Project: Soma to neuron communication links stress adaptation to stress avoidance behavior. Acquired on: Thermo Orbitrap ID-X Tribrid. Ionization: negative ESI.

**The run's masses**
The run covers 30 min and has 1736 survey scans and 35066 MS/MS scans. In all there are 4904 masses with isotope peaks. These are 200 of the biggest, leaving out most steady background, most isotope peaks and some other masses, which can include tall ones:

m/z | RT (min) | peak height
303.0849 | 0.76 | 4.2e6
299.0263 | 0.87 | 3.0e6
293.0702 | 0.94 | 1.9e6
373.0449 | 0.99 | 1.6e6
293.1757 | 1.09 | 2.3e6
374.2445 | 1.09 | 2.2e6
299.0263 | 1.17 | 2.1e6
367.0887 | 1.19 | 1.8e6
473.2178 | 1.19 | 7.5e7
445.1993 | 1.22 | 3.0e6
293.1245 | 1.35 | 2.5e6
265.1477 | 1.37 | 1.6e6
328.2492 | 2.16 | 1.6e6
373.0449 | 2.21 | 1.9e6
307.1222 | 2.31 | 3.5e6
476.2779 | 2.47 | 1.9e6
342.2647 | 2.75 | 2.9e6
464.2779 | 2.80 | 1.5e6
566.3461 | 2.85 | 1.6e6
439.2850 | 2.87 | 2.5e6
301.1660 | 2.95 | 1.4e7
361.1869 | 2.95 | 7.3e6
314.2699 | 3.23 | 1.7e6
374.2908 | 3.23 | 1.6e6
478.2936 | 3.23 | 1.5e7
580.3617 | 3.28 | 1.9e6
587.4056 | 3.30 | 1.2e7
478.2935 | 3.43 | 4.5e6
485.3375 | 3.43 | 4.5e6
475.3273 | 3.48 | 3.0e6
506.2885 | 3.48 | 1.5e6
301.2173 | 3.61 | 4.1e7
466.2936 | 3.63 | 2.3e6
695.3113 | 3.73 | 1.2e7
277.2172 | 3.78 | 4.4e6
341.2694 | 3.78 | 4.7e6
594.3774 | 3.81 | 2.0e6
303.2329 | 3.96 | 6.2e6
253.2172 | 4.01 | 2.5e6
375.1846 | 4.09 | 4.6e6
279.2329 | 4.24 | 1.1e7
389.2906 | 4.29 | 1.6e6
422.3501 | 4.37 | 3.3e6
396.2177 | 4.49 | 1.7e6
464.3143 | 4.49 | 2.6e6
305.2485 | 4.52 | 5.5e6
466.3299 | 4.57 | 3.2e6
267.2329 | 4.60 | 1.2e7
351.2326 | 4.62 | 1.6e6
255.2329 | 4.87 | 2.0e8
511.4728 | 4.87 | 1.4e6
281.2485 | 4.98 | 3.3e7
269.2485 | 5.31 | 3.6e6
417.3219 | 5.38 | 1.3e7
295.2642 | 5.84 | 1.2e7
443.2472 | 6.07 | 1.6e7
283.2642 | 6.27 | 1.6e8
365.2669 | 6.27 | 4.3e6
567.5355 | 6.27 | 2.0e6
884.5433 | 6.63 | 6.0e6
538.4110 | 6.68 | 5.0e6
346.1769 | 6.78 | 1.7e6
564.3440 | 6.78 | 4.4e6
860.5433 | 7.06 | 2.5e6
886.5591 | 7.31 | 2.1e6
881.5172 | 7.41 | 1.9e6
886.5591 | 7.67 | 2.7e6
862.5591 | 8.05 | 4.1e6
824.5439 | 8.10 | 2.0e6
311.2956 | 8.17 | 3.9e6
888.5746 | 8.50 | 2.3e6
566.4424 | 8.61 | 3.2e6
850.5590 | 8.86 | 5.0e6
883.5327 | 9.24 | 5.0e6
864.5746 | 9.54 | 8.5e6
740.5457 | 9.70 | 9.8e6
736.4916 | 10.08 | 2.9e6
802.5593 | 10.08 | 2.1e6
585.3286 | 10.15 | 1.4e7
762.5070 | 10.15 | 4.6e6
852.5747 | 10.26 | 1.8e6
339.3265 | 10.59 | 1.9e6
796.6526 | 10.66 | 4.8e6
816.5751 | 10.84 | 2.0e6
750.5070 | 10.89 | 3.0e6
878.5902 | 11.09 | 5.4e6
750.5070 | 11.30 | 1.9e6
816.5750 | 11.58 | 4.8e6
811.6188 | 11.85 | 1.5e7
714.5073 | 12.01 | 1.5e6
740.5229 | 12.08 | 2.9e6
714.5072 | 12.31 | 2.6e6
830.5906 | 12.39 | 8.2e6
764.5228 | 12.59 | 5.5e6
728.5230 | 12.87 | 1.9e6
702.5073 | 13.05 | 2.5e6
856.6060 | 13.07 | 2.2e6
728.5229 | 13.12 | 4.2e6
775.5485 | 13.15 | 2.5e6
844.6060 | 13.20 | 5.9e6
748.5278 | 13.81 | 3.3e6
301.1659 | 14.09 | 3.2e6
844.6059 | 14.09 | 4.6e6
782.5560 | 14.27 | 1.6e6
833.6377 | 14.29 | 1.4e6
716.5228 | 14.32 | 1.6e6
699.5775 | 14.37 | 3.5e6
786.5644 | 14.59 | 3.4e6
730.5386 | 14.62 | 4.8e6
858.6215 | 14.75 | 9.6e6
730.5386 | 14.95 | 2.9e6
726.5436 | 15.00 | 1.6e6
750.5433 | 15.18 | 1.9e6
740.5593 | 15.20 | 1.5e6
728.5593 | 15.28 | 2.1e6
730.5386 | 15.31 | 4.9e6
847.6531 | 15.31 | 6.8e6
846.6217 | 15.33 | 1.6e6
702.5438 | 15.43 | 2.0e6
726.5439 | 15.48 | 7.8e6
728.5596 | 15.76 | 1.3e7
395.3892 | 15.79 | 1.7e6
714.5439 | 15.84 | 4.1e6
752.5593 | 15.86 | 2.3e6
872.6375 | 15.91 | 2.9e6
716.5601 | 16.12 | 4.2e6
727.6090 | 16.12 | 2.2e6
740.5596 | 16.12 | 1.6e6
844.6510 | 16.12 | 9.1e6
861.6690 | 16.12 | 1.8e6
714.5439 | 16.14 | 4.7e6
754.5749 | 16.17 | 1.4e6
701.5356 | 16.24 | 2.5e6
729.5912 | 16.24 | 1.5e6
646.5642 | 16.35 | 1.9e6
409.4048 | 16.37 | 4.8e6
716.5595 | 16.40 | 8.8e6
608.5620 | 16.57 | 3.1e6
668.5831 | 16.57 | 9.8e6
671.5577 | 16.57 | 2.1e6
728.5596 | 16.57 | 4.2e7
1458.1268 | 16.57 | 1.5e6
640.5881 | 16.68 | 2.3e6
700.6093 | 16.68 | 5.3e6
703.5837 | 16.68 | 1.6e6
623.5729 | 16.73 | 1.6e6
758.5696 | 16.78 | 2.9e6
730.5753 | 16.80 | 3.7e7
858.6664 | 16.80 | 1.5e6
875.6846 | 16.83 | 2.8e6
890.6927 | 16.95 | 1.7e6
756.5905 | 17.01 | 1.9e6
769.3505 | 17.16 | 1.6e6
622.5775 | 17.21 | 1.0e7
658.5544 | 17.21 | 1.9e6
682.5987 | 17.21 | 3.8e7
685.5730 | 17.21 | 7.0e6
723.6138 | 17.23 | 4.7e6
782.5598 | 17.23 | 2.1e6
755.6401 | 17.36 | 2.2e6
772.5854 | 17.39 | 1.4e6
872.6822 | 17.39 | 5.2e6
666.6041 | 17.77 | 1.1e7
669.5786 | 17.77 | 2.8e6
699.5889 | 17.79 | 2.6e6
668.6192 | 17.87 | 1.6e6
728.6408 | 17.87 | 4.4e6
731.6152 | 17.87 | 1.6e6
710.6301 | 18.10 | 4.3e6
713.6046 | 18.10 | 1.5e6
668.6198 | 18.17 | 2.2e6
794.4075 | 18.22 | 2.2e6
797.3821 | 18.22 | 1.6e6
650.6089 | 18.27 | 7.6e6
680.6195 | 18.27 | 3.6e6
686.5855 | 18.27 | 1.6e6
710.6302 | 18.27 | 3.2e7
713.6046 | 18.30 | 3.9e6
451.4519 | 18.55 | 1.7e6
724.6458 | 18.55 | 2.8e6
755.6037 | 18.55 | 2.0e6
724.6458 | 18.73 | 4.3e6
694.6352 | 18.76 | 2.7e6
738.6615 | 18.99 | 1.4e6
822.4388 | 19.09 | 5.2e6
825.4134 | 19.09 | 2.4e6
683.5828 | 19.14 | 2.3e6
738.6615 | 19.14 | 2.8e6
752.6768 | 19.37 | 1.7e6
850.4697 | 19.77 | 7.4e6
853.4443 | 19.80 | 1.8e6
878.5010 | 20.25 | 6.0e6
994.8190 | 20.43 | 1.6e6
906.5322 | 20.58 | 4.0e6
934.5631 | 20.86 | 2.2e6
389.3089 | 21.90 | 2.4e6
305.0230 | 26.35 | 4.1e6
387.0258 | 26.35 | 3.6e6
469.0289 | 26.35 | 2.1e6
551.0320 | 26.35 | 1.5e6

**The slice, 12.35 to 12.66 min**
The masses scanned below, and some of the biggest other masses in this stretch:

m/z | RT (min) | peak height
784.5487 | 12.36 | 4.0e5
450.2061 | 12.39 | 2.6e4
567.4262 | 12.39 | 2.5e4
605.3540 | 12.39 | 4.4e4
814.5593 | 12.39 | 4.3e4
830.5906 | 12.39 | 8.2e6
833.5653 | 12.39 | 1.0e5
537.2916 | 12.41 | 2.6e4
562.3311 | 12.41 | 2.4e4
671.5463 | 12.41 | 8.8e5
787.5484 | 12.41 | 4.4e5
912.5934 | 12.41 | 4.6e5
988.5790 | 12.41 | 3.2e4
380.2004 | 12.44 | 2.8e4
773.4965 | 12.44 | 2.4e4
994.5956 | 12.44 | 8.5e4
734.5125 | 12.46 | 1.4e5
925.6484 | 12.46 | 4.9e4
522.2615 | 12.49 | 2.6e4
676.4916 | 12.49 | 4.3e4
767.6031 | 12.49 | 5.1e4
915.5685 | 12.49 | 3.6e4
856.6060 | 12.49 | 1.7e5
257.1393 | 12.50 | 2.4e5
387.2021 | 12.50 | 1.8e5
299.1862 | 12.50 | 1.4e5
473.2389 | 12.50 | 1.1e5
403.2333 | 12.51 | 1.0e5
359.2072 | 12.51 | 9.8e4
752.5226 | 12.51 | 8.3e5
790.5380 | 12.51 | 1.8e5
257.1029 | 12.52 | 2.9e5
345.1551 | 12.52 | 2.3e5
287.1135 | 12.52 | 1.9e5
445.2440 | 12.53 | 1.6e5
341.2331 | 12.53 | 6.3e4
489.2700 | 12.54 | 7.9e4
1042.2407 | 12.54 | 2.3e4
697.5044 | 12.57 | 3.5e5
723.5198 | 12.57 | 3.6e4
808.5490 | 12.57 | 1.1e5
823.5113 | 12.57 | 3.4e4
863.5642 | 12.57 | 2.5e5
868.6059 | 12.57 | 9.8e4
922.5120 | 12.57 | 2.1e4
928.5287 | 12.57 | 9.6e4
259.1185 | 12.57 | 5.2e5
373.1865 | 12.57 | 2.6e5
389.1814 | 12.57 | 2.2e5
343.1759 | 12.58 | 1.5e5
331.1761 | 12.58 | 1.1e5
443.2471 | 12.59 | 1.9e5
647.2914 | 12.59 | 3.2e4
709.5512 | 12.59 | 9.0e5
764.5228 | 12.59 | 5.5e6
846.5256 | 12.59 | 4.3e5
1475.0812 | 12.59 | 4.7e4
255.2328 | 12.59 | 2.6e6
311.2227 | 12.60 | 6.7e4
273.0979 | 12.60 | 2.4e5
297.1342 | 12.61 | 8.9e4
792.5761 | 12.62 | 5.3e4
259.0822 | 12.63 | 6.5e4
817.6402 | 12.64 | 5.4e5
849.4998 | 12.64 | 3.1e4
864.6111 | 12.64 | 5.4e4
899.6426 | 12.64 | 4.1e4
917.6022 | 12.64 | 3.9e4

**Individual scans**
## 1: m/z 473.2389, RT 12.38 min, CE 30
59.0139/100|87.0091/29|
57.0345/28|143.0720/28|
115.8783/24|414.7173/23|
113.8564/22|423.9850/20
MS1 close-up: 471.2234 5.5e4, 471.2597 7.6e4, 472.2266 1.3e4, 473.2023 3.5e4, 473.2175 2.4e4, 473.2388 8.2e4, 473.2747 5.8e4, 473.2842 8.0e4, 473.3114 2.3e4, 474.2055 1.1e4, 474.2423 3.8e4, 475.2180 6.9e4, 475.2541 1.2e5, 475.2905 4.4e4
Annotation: Tentative composition C23H37O10-. This scan alone may not settle the call. The spectrum may be mixed.
Annotated peaks:
  143.0720 = C7H11O3-
  87.0091 = C3H3O3-
  59.0139 = C2H3O2-
  57.0345 = C3H5O-

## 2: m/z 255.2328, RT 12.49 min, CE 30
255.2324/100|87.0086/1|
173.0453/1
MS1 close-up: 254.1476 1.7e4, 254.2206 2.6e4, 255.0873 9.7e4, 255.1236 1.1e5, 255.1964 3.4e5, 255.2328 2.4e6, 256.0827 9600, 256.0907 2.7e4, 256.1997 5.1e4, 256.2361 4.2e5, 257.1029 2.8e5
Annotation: Tentative composition C16H31O2-. This scan alone may not settle the call.

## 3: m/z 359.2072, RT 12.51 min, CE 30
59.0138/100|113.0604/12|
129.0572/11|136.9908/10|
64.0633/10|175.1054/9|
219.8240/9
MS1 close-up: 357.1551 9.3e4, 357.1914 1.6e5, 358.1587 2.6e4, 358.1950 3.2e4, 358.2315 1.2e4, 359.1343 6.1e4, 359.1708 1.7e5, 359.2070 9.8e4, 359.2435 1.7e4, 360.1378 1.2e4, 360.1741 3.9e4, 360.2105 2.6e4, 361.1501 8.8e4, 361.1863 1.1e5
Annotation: Tentative composition C18H31O7-. The spectrum may be mixed.
Annotated peaks:
  113.0604 = C6H9O2-
  59.0138 = C2H3O2-

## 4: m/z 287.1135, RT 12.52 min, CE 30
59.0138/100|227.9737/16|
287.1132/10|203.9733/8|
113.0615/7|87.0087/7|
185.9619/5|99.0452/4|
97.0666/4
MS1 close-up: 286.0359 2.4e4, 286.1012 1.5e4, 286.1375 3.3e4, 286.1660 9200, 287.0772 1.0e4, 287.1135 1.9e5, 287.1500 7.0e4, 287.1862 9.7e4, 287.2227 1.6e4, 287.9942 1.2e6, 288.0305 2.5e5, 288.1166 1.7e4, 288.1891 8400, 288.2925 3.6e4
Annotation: Tentative composition C13H19O7-.
Annotated peaks:
  287.1132 = C13H19O7- (precursor)
  113.0615 = C6H9O2-
  99.0452 = C5H7O2-
  87.0087 = C3H3O3-
  59.0138 = C2H3O2-

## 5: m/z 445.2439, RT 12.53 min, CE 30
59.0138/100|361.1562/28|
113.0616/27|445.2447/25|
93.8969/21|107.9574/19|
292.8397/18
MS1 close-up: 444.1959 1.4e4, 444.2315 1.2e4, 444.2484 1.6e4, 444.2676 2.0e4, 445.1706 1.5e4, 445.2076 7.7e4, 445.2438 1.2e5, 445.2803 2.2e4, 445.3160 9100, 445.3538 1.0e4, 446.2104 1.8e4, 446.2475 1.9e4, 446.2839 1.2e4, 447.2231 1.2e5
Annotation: Tentative composition C22H37O9-. This scan alone may not settle the call. The spectrum may be mixed.
Annotated peaks:
  445.2447 = C22H37O9- (precursor)
  113.0616 = C6H9O2-
  59.0138 = C2H3O2-

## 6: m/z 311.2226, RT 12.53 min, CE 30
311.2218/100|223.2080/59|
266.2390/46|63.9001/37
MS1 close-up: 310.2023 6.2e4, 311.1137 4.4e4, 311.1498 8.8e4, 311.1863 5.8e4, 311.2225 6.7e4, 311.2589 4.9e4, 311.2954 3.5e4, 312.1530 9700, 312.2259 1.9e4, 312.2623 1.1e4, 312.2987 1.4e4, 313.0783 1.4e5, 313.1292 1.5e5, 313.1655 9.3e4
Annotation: Ion formula C18H31O4-; adduct and structure open. This scan alone may not settle the call. The spectrum may be mixed.

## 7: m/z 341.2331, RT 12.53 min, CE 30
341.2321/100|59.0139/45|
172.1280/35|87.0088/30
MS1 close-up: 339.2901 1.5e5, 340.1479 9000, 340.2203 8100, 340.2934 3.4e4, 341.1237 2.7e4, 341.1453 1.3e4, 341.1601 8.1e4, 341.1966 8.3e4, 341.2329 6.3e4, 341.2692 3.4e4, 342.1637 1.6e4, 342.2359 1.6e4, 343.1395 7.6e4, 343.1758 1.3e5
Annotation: Ion formula C19H33O5-; adduct and structure open.
Annotated peaks:
  341.2321 = C19H33O5- (precursor)
  87.0088 = C3H3O3-
  59.0139 = C2H3O2-

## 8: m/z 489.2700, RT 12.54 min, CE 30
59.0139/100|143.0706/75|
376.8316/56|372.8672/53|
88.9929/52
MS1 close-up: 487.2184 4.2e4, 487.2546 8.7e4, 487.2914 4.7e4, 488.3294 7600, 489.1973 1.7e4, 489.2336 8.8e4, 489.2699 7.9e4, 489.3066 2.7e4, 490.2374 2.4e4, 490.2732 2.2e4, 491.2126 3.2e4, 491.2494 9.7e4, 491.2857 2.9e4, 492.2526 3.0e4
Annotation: Tentative composition C24H41O10-. This scan alone may not settle the call. The spectrum may be mixed.
Annotated peaks:
  143.0706 = C7H11O3-
  59.0139 = C2H3O2-

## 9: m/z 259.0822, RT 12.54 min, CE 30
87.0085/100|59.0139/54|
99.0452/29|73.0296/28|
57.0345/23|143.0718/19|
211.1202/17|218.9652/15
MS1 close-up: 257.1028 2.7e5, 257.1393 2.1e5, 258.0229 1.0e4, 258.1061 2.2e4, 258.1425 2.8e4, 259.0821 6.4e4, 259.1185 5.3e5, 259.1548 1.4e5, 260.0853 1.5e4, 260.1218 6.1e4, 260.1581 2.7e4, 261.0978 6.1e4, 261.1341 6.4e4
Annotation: Ion formula C11H15O7-; adduct and structure open.
Annotated peaks:
  143.0718 = C7H11O3-
  99.0452 = C5H7O2-
  87.0085 = C3H3O3-
  73.0296 = C3H5O2-
  59.0139 = C2H3O2-
  57.0345 = C3H5O-

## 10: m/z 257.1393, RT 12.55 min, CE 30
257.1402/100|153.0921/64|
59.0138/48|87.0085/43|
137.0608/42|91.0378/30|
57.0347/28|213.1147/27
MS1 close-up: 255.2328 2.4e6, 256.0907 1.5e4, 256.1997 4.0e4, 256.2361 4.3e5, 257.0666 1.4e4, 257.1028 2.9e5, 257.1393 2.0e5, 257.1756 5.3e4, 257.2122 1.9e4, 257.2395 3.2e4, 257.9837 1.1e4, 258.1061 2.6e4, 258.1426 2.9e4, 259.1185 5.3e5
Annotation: Ion formula C13H21O5-; adduct and structure open.
Annotated peaks:
  257.1402 = C13H21O5- (precursor)
  153.0921 = C9H13O2-
  137.0608 = C8H9O2-
  87.0085 = C3H3O3-
  59.0138 = C2H3O2-
  57.0347 = C3H5O-

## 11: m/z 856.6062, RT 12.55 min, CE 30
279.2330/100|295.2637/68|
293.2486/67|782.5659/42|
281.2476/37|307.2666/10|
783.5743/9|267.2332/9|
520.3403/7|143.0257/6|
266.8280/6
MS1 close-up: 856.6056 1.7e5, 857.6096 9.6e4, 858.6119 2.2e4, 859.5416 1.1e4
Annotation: Fragments are those of a phosphatidylcholine. Mass fits PC 37:3, C45H84NO8P, as [M+CH3COO]-.
Annotated peaks:
  520.3403 = C26H51NO7P-
  295.2637 = C19H35O2-
  293.2486 = C19H33O2-
  281.2476 = C18H33O2-
  279.2330 = C18H31O2-
  267.2332 = C17H31O2-

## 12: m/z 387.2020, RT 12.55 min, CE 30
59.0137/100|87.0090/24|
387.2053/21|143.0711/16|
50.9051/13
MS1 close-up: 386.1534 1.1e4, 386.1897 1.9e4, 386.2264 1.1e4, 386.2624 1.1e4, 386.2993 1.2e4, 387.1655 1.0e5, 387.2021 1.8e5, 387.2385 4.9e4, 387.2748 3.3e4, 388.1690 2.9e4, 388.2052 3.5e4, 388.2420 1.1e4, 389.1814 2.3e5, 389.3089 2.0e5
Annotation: Tentative composition C19H31O8-. The spectrum may be mixed.
Annotated peaks:
  387.2053 = C19H31O8- (precursor)
  143.0711 = C7H11O3-
  87.0090 = C3H3O3-
  59.0137 = C2H3O2-

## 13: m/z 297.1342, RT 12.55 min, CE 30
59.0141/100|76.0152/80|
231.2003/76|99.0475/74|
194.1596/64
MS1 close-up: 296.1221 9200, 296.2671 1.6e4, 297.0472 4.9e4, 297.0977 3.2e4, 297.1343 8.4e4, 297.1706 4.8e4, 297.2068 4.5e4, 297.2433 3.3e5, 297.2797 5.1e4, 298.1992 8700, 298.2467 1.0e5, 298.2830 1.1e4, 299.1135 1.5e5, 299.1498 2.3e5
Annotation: Tentative composition C15H21O6-. The spectrum may be mixed.

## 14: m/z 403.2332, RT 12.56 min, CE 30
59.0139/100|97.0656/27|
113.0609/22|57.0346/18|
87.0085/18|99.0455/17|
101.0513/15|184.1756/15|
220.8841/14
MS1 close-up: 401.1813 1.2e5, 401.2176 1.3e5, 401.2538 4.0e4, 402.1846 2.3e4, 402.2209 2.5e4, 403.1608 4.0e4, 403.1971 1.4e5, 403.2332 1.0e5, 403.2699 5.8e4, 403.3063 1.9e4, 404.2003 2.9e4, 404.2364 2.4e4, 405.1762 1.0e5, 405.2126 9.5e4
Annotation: Ion formula C20H35O8-; adduct and structure open.
Annotated peaks:
  113.0609 = C6H9O2-
  99.0455 = C5H7O2-
  97.0656 = C6H9O-
  87.0085 = C3H3O3-
  59.0139 = C2H3O2-
  57.0346 = C3H5O-

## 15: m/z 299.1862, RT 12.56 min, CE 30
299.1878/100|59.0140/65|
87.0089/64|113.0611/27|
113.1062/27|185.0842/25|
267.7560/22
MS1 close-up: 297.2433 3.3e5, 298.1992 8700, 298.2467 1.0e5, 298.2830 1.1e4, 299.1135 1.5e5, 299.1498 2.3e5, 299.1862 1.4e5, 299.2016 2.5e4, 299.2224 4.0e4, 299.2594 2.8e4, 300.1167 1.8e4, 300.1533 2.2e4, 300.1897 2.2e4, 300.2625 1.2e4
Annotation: Ion formula C16H27O5-; adduct and structure open.
Annotated peaks:
  299.1878 = C16H27O5- (precursor)
  113.0611 = C6H9O2-
  87.0089 = C3H3O3-
  59.0140 = C2H3O2-

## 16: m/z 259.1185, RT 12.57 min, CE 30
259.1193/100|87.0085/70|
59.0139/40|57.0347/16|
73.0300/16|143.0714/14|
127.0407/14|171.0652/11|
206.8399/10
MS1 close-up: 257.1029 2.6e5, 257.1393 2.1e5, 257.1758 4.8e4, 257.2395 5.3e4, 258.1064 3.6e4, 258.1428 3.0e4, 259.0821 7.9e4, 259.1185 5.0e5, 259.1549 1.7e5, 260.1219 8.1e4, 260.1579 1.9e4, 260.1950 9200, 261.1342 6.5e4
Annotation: Ion formula C12H19O6-; adduct and structure open.
Annotated peaks:
  259.1193 = C12H19O6- (precursor)
  143.0714 = C7H11O3-
  127.0407 = C6H7O3-
  87.0085 = C3H3O3-
  73.0300 = C3H5O2-
  59.0139 = C2H3O2-
  57.0347 = C3H5O-

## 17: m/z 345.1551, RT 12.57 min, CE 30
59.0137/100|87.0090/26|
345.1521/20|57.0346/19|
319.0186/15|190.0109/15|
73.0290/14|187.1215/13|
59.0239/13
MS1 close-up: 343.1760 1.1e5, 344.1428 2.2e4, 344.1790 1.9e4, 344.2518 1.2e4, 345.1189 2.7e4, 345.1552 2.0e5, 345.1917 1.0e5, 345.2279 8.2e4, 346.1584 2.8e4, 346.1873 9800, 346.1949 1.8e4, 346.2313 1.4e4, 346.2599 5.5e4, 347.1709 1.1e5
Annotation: Ion formula C16H25O8-; adduct and structure open.
Annotated peaks:
  345.1521 = C16H25O8- (precursor)
  190.0109 = C6H6O7-•
  87.0090 = C3H3O3-
  73.0290 = C3H5O2-
  59.0137 = C2H3O2-
  57.0346 = C3H5O-

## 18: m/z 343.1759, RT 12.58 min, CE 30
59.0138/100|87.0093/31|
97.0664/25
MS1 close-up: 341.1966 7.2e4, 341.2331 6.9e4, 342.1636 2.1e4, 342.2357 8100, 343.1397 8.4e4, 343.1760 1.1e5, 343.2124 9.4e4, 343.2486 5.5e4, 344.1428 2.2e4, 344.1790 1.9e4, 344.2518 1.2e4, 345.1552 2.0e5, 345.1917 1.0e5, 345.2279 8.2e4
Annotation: Ion formula C17H27O7-; adduct and structure open.
Annotated peaks:
  97.0664 = C6H9O-
  87.0093 = C3H3O3-
  59.0138 = C2H3O2-

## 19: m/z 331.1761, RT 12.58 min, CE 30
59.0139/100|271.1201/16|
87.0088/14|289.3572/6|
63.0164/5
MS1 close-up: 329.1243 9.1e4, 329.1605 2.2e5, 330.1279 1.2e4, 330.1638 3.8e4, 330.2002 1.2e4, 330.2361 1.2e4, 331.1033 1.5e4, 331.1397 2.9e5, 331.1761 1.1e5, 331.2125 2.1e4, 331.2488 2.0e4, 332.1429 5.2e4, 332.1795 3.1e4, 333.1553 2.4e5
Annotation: Ion formula C16H27O7-; adduct and structure open.
Annotated peaks:
  87.0088 = C3H3O3-
  59.0139 = C2H3O2-

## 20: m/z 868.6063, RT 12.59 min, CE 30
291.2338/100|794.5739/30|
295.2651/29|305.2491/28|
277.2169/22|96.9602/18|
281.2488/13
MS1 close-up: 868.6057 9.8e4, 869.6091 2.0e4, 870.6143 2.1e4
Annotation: Lipid: PC 38:4 (C46H84NO8P, [M+CH3COO]-).
Annotated peaks:
  305.2491 = C20H33O2-
  295.2651 = C19H35O2-
  291.2338 = C19H31O2-
  281.2488 = C18H33O2-
  277.2169 = C18H29O2-

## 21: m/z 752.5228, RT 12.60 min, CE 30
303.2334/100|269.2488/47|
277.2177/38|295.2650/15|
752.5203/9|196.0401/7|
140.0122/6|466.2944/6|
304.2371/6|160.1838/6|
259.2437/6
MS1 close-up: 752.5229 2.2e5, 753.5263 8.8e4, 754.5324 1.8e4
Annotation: The fragments point to phosphatidylethanolamine: PE 17:0_20:4, C42H76NO8P, [M-H]-.
Annotated peaks:
  752.5203 = C42H75NO8P- (precursor)
  466.2944 = C22H45NO7P-
  303.2334 = C20H31O2-
  295.2650 = C19H35O2-
  277.2177 = C18H29O2-
  269.2488 = C17H33O2-
  259.2437 = C19H31-
  140.0122 = C2H7NO4P-

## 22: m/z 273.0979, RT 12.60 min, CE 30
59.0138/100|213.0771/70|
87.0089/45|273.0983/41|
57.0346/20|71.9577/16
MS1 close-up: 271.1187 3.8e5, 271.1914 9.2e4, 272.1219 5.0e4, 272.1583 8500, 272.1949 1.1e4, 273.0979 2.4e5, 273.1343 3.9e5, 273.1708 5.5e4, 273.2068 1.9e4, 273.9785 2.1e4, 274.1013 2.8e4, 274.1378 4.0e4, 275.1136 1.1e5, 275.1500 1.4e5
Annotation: Ion formula C12H17O7-; adduct and structure open.
Annotated peaks:
  273.0983 = C12H17O7- (precursor)
  213.0771 = C10H13O5- loss of C2H4O2
  87.0089 = C3H3O3-
  59.0138 = C2H3O2-
  57.0346 = C3H5O-

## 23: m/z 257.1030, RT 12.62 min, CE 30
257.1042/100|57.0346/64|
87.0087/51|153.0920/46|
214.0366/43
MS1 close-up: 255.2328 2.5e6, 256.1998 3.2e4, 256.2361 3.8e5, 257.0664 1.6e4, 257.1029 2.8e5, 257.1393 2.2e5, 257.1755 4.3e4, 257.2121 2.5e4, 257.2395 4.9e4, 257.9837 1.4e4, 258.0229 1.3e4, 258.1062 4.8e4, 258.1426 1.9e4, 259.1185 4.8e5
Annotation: Ion formula C12H17O6-; adduct and structure open.
Annotated peaks:
  257.1042 = C12H17O6- (precursor)
  153.0920 = C9H13O2-
  87.0087 = C3H3O3-
  57.0346 = C3H5O-

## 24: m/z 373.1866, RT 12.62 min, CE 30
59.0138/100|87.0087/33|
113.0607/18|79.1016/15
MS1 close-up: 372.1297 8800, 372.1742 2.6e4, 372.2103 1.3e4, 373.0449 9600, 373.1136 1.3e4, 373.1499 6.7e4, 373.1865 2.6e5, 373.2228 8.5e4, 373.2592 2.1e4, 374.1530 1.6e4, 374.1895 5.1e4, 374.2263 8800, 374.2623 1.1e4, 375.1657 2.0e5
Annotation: Ion formula C18H29O8-; adduct and structure open.
Annotated peaks:
  113.0607 = C6H9O2-
  87.0087 = C3H3O3-
  59.0138 = C2H3O2-

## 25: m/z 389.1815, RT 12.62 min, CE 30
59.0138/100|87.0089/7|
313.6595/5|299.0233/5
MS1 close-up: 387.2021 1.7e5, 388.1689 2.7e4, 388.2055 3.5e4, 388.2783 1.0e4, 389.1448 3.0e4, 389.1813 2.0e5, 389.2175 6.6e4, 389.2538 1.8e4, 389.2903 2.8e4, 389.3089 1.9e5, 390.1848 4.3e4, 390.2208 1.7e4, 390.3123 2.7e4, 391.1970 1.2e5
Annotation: Ion formula C18H29O9-; adduct and structure open.
Annotated peaks:
  87.0089 = C3H3O3-
  59.0138 = C2H3O2-

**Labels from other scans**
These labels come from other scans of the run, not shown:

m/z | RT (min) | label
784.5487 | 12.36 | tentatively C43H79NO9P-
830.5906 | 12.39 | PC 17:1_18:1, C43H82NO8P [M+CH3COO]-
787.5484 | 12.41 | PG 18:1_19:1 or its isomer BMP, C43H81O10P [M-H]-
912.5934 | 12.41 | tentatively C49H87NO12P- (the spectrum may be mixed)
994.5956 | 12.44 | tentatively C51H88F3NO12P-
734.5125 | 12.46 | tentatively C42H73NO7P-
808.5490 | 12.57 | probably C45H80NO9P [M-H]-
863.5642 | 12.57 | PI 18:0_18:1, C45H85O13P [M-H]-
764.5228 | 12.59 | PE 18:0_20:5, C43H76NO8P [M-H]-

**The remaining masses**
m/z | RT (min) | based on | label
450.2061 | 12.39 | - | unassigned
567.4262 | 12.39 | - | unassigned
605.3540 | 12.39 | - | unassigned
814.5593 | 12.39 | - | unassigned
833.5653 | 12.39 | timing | probably [M+NO3]- of the molecule that gives 830.5906 (PC 17:1_18:1)
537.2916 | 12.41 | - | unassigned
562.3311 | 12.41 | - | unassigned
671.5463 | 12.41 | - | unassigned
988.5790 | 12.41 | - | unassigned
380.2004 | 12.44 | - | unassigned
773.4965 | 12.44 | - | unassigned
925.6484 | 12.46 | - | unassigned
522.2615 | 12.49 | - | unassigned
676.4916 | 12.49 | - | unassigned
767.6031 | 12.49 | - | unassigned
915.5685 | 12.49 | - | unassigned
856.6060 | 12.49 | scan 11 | PC 37:3, C45H84NO8P [M+CH3COO]-
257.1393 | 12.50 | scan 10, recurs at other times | C13H21O5- (perhaps background, or a peak's tail)
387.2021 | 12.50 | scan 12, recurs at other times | tentatively C19H31O8- (the spectrum may be mixed) (perhaps background, or a peak's tail)
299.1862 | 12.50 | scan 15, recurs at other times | C16H27O5- (perhaps background, or a peak's tail)
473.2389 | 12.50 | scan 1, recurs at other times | tentatively C23H37O10- (the spectrum may be mixed) (perhaps background, or a peak's tail)
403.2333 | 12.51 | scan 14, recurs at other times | C20H35O8- (perhaps background, or a peak's tail)
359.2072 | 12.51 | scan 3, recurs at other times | tentatively C18H31O7- (the spectrum may be mixed) (perhaps background, or a peak's tail)
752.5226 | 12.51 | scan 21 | PE 17:0_20:4, C42H76NO8P [M-H]-
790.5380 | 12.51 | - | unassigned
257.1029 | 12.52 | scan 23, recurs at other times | C12H17O6- (perhaps background, or a peak's tail)
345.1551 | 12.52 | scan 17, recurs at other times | C16H25O8- (perhaps background, or a peak's tail)
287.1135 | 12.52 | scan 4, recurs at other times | tentatively C13H19O7- (perhaps background, or a peak's tail)
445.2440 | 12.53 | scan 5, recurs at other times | tentatively C22H37O9- (the spectrum may be mixed) (perhaps background, or a peak's tail)
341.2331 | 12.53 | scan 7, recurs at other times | C19H33O5- (perhaps background, or a peak's tail)
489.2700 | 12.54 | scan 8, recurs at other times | tentatively C24H41O10- (the spectrum may be mixed) (perhaps background, or a peak's tail)
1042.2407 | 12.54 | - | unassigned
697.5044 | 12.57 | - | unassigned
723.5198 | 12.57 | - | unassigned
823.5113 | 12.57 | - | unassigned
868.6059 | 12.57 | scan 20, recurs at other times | PC 38:4, C46H84NO8P [M+CH3COO]- (perhaps background, or a peak's tail)
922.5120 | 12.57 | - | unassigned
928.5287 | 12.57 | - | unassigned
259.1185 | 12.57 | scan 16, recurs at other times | C12H19O6- (perhaps background, or a peak's tail)
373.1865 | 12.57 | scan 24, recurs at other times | C18H29O8- (perhaps background, or a peak's tail)
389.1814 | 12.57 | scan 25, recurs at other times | C18H29O9- (perhaps background, or a peak's tail)
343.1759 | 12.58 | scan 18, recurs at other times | C17H27O7- (perhaps background, or a peak's tail)
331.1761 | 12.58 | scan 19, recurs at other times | C16H27O7- (perhaps background, or a peak's tail)
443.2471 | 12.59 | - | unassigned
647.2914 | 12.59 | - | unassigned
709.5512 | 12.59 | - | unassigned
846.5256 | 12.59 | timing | probably [M-H+CH3COONa]- of the molecule that gives 764.5228 (PE 18:0_20:5)
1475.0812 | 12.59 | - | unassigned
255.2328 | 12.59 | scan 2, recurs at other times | tentatively C16H31O2- (perhaps background, or a peak's tail)
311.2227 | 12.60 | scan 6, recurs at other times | probably C18H31O4- (the spectrum may be mixed) (perhaps background, or a peak's tail)
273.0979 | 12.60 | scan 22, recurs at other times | C12H17O7- (perhaps background, or a peak's tail)
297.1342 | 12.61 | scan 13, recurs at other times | tentatively C15H21O6- (the spectrum may be mixed) (perhaps background, or a peak's tail)
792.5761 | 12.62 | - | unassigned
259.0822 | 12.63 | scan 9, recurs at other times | C11H15O7- (perhaps background, or a peak's tail)
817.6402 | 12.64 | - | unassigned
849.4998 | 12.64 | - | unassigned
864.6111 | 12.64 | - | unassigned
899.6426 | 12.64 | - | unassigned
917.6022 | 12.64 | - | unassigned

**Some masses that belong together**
- At 12.39 min, 2 masses probably come from one molecule, PC 17:1_18:1 (C43H82NO8P): 830.5906 [M+CH3COO]- and 833.5653 [M+NO3]-.
- At 12.59 min, 2 masses probably come from one molecule, PE 18:0_20:5 (C43H76NO8P): 764.5228 [M-H]- and 846.5256 [M-H+CH3COONa]-.